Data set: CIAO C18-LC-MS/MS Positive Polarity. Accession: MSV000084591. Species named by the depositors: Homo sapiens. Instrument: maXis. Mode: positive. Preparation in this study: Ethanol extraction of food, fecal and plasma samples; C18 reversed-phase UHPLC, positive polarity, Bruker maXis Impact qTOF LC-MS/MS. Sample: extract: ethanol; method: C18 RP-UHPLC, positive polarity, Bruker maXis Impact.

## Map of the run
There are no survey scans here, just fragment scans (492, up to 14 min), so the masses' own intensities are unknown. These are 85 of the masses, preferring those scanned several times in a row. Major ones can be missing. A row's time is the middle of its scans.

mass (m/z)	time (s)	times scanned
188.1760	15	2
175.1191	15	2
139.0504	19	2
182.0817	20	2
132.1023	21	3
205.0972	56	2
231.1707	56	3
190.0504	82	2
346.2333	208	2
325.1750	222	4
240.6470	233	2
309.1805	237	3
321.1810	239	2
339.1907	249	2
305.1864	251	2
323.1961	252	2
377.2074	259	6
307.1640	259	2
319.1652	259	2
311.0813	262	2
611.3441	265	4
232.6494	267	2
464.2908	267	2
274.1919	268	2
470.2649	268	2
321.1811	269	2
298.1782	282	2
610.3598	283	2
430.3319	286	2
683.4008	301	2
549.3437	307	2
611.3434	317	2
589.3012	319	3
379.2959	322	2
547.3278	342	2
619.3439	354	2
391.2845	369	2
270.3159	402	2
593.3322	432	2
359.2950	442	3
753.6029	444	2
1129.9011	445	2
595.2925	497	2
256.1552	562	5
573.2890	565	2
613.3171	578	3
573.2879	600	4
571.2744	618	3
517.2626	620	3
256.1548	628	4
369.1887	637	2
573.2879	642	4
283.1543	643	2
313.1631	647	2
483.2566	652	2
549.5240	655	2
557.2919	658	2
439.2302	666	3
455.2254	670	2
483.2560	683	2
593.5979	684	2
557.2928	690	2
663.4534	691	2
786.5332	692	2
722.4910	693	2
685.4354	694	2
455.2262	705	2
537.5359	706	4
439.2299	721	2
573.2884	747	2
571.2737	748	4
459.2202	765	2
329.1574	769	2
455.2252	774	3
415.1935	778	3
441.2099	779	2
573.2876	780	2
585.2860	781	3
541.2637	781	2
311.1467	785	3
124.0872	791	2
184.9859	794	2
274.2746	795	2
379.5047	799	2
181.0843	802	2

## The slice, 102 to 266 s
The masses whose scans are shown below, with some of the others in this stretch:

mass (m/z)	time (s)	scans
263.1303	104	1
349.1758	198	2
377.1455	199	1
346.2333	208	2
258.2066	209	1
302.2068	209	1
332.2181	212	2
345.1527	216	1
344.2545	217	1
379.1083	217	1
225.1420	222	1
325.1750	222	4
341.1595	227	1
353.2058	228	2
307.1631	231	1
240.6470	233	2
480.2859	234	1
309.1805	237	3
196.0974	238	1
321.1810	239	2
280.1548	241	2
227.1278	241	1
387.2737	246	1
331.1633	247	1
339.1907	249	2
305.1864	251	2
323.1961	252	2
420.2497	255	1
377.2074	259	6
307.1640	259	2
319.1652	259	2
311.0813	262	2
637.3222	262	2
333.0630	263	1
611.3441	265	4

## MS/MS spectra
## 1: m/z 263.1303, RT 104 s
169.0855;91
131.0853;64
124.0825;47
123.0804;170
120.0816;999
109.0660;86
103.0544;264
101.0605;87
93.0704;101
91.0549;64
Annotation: Small ions: 131.0853 C10H11+, 120.0816 C8H10N+, 103.0544 C8H7+, 101.0605 C5H9O2+, 93.0704 C7H9+, 91.0549 C7H7+. No confident formula. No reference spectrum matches.

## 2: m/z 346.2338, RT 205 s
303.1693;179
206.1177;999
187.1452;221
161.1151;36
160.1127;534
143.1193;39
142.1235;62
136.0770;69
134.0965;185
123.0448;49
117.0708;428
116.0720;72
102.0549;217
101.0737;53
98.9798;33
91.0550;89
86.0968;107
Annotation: Ion C16H32N3O5+, likely [M+H]+ of C16H31N3O5; structure open. Class: Polypeptides. This scan alone may not settle the call.
Ranked candidates for C16H31N3O5 [M+H]+: Thr-Ile-Leu, CCC(C)C(NC(=O)C(N)C(C)O)C(=O)NC(CC(C)C)C(=O)O 0.09; Thr-Ile-Ile, CCC(C)C(NC(=O)C(NC(=O)C(N)C(C)O)C(C)CC)C(=O)O 0.07; Thr-Leu-Ile, CCC(C)C(NC(=O)C(CC(C)C)NC(=O)C(N)C(C)O)C(=O)O 0.05; Thr-Leu-Leu, CC(C)CC(NC(=O)C(CC(C)C)NC(=O)C(N)C(C)O)C(=O)O 0.04; none of these 0.75
Fragment ions: 86.0968: C5H12N+; 91.0550: C7H7+; 102.0549: C4H8NO2+; 117.0708: C9H9+; 134.0965: C9H12N+; 142.1235: C8H16NO+; 160.1127: C11H14N+; 187.1452: C9H19N2O2+

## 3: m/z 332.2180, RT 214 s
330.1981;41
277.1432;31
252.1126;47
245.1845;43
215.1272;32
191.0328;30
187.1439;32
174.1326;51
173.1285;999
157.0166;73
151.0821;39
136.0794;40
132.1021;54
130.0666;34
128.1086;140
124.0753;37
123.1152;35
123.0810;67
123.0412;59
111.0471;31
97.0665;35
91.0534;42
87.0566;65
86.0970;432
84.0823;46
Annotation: Tentatively Ser-Ile-Leu, CCC(C)C(NC(=O)C(N)CO)C(=O)NC(CC(C)C)C(=O)O or a related isomer (C15H29N3O5, [M+H]+). Class: Carboxylic acids and derivatives. This scan alone may not settle the call.
Fragment ions: 86.0970: C5H12N+; 91.0534: C7H7+; 132.1021: C6H14NO2+; 173.1285: C8H17N2O2+

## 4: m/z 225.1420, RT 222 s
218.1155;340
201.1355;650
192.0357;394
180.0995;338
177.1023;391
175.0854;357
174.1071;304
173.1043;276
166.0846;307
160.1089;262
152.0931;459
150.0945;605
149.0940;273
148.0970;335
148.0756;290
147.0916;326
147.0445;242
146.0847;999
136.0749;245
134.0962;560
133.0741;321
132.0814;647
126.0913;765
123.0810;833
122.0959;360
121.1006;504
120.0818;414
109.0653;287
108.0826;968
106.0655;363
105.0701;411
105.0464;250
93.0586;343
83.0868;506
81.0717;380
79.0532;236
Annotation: Small ions: 134.0962 C9H12N+, 122.0959 C8H12N+, 121.1006 C9H13+, 106.0655 C7H8N+, 105.0701 C8H9+. No confident formula. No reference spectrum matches.

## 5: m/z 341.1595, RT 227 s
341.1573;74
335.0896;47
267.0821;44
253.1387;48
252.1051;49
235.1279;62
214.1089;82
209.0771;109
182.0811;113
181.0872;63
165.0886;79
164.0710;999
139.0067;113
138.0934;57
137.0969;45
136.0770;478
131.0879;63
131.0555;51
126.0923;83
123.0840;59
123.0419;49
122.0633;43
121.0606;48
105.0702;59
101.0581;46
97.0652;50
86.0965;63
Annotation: Small ions: 126.0923 C7H12NO+, 105.0702 C8H9+, 97.0652 C6H9O+, 86.0965 C5H12N+. No confident formula. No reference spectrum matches.

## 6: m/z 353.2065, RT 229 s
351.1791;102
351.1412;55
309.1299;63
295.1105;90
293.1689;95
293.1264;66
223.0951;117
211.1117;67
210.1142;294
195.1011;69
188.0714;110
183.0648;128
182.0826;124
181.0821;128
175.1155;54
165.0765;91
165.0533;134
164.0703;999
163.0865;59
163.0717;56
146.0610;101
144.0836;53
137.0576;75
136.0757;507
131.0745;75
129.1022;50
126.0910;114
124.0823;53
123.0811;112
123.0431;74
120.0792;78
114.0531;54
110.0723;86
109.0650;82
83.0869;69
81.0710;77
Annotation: Small ions: 109.0650 C7H9O+. Ranked ion formulas (unconfirmed): C18H29N2O5+ 0.09. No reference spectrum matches.

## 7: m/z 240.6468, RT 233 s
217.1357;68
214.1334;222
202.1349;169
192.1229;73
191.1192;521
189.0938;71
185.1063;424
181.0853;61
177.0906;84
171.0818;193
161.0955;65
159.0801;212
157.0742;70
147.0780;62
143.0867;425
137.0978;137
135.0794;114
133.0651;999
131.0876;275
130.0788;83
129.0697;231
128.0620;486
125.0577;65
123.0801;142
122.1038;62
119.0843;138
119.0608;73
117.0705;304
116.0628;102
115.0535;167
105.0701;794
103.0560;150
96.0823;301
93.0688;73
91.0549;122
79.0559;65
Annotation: No confident formula. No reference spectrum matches.

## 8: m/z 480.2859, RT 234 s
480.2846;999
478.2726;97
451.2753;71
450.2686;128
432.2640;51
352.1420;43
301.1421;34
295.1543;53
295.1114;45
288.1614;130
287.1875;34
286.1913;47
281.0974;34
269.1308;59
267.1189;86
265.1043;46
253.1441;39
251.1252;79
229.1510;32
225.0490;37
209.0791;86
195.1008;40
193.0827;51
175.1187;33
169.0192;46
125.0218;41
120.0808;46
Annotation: Ion formula probably C28H38N3O4+.

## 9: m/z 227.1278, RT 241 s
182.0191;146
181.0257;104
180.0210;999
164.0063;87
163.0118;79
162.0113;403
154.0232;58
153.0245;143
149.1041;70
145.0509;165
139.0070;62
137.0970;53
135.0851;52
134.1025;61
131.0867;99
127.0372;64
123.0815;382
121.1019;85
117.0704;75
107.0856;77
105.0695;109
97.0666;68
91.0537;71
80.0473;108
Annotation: Ion formula probably C12H19O4+. The call may need more than this one scan. Some main peaks are unassigned, so the spectrum may be mixed.

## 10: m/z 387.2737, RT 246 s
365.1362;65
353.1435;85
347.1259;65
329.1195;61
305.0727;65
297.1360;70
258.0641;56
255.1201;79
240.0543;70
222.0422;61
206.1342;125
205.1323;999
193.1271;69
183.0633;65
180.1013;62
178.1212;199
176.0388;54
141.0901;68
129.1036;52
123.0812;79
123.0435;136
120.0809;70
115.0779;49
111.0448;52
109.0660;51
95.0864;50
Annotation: Ion formula C20H36N4NaO2+; adduct and structure open. This scan alone may not settle the call.
Fragment ions: 95.0864: C7H11+; 111.0448: C6H7O2+; 120.0809: C8H10N+; 178.1212: C9H17NNaO+; 180.1013: C10H14NO2+; 205.1323: C10H18N2NaO+

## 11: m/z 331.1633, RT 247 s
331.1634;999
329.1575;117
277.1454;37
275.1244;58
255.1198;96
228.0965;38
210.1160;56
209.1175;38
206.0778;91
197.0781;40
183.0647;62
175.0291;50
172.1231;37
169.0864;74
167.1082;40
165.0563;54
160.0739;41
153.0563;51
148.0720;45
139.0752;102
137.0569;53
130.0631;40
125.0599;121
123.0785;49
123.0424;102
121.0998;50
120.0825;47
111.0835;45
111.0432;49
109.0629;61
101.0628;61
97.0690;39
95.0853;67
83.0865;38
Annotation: Ion C16H24N2NaO4+, likely [M+Na]+ of C16H24N2O4; structure open.
Fragment ions: 83.0865: C6H11+; 95.0853: C7H11+; 109.0629: C5H10NaO+; 125.0599: C7H9O2+; 130.0631: C7H9NNa+; 139.0752: C8H11O2+; 160.0739: C8H11NNaO+; 169.0864: C9H13O3+; 183.0647: C9H11O4+; 209.1175: C12H17O3+; 210.1160: C14H14N2+•

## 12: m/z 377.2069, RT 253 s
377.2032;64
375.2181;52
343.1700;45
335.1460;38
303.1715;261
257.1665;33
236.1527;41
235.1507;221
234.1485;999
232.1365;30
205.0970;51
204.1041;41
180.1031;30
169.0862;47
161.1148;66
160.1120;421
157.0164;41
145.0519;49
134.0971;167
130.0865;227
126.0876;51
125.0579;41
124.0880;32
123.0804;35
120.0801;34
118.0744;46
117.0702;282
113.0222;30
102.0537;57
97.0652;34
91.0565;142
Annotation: [M+H]+ of Enalapril (C20H28N2O5); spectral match. CCOC(=O)C(CCc1ccccc1)NC(C)C(=O)N1CCCC1C(=O)O.
Fragment ions: 117.0702: C9H9+; 130.0865: C6H12NO2+; 134.0971: C9H12N+; 160.1120: C11H14N+; 234.1485: C14H20NO2+ (piece *C(C)NC(CCc1ccccc1)C(=O)OCC); 303.1715: C17H23N2O3+ (piece *C(CCc1ccccc1)NC(C)C(=O)N1CCCC1C(=O)O); 377.2032: C20H29N2O5+ (precursor)

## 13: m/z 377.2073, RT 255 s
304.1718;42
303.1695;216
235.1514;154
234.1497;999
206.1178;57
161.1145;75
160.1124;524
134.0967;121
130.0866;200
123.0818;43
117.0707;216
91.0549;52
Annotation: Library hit: Enalapril; C20H28N2O5; [M+H]+; CCOC(=O)C(CCc1ccccc1)NC(C)C(=O)N1CCCC1C(=O)O.
Fragment ions: 91.0549: C7H7+ benzyl/tropylium; 117.0707: C9H9+; 130.0866: C6H12NO2+; 134.0967: C9H12N+; 160.1124: C11H14N+; 206.1178: C12H16NO2+ (piece *NC(CCc1ccccc1)C(=O)OCC); 234.1497: C14H20NO2+ (piece *C(C)NC(CCc1ccccc1)C(=O)OCC); 303.1695: C17H23N2O3+ (piece *C(CCc1ccccc1)NC(C)C(=O)N1CCCC1C(=O)O)

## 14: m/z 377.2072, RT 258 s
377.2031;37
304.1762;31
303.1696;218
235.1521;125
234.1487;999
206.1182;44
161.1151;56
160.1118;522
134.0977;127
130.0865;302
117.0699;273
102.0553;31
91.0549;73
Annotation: Level 2: Enalapril | C20H28N2O5 | [M+H]+ | C(=O)(O)C1CCCN1C(=O)C(C)NC(CCc1ccccc1)C(=O)OCC.
Fragment ions: 91.0549: C7H7+ benzyl/tropylium; 102.0553: C4H8NO2+; 117.0699: C9H9+; 130.0865: C6H12NO2+; 160.1118: C11H14N+; 206.1182: C12H16NO2+ (piece *NC(CCc1ccccc1)C(=O)OCC); 234.1487: C14H20NO2+ (piece *C(C)NC(CCc1ccccc1)C(=O)OCC); 303.1696: C17H23N2O3+ (piece *C(CCc1ccccc1)NC(C)C(=O)N1CCCC1C(=O)O)

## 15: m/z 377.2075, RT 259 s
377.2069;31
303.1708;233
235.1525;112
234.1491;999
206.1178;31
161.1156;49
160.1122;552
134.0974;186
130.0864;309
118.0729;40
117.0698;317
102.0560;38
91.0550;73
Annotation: Putatively Enalapril (C20H28N2O5, [M+H]+): CCOC(=O)C(CCc1ccccc1)NC(C)C(=O)N1CCCC1C(=O)O.
Fragment ions: 91.0550: C7H7+ benzyl/tropylium; 102.0560: C4H8NO2+; 117.0698: C9H9+; 130.0864: C6H12NO2+; 134.0974: C9H12N+; 160.1122: C11H14N+; 206.1178: C12H16NO2+ (piece *NC(CCc1ccccc1)C(=O)OCC); 234.1491: C14H20NO2+ (piece *C(C)NC(CCc1ccccc1)C(=O)OCC); 303.1708: C17H23N2O3+ (piece *C(CCc1ccccc1)NC(C)C(=O)N1CCCC1C(=O)O); 377.2069: C20H29N2O5+ (precursor)

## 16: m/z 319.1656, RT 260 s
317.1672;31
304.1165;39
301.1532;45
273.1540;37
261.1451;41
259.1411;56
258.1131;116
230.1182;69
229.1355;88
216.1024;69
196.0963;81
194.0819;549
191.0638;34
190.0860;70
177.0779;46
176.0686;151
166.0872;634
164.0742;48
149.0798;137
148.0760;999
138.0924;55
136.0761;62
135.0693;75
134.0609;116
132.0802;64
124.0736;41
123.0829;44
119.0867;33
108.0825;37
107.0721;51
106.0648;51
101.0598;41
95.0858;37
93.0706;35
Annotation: Ion C17H23N2O4+, likely [M+H]+ of C17H22N2O4; structure open.
Fragment ions: 101.0598: C5H9O2+; 106.0648: C7H8N+; 132.0802: C9H10N+; 134.0609: C8H8NO+; 136.0761: C8H10NO+; 138.0924: C8H12NO+; 148.0760: C9H10NO+; 166.0872: C9H12NO2+; 190.0860: C11H12NO2+; 194.0819: C10H12NO3+; 196.0963: C10H14NO3+; 216.1024: C13H14NO2+; 230.1182: C14H16NO2+; 258.1131: C15H16NO3+

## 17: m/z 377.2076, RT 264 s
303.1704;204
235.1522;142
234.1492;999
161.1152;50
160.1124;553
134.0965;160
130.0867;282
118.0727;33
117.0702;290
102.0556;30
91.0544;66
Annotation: Level 2: Enalapril | C20H28N2O5 | [M+H]+ | CCOC(=O)C(CCc1ccccc1)NC(C)C(=O)N1CCCC1C(=O)O.
Fragment ions: 91.0544: C7H7+ benzyl/tropylium; 102.0556: C4H8NO2+; 117.0702: C9H9+; 130.0867: C6H12NO2+; 134.0965: C9H12N+; 160.1124: C11H14N+; 234.1492: C14H20NO2+ (piece *C(C)NC(CCc1ccccc1)C(=O)OCC); 303.1704: C17H23N2O3+ (piece *C(CCc1ccccc1)NC(C)C(=O)N1CCCC1C(=O)O)

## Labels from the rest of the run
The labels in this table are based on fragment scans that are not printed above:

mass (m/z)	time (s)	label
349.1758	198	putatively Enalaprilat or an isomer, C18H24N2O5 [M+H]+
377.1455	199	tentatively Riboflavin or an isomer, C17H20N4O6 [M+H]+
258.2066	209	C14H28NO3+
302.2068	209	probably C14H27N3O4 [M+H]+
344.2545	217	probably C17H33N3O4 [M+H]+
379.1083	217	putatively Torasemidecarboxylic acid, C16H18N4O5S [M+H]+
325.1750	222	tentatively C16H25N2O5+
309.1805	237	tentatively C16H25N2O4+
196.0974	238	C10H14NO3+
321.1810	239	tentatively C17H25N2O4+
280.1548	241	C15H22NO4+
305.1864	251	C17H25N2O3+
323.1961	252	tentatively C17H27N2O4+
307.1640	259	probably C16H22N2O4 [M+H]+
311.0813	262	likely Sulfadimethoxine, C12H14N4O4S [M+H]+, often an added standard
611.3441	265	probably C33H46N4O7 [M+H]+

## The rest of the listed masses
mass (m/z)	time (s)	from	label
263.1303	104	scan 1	unknown
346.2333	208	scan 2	probably C16H31N3O5 [M+H]+
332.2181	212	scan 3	tentatively Ser-Ile-Leu or an isomer, C15H29N3O5 [M+H]+
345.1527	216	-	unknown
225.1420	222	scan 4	unknown
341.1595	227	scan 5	unknown
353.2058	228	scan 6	unknown
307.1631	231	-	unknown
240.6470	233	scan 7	unknown
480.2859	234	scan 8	tentatively C28H38N3O4+
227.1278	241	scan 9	tentatively C12H19O4+ (the spectrum may be mixed)
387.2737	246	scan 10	probably C20H36N4NaO2+
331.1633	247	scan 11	probably C16H24N2O4 [M+Na]+
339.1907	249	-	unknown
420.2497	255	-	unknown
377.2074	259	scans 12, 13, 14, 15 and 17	putatively Enalapril, C20H28N2O5 [M+H]+
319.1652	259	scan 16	probably C17H22N2O4 [M+H]+
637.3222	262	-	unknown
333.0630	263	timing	probably [M+Na]+ of the molecule that gives 311.0813 (likely Sulfadimethoxine), often an added standard

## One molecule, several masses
- At 262 s, 2 masses probably come from one molecule, likely Sulfadimethoxine (C12H14N4O4S), often an added standard: 311.0813 [M+H]+ and 333.0630 [M+Na]+.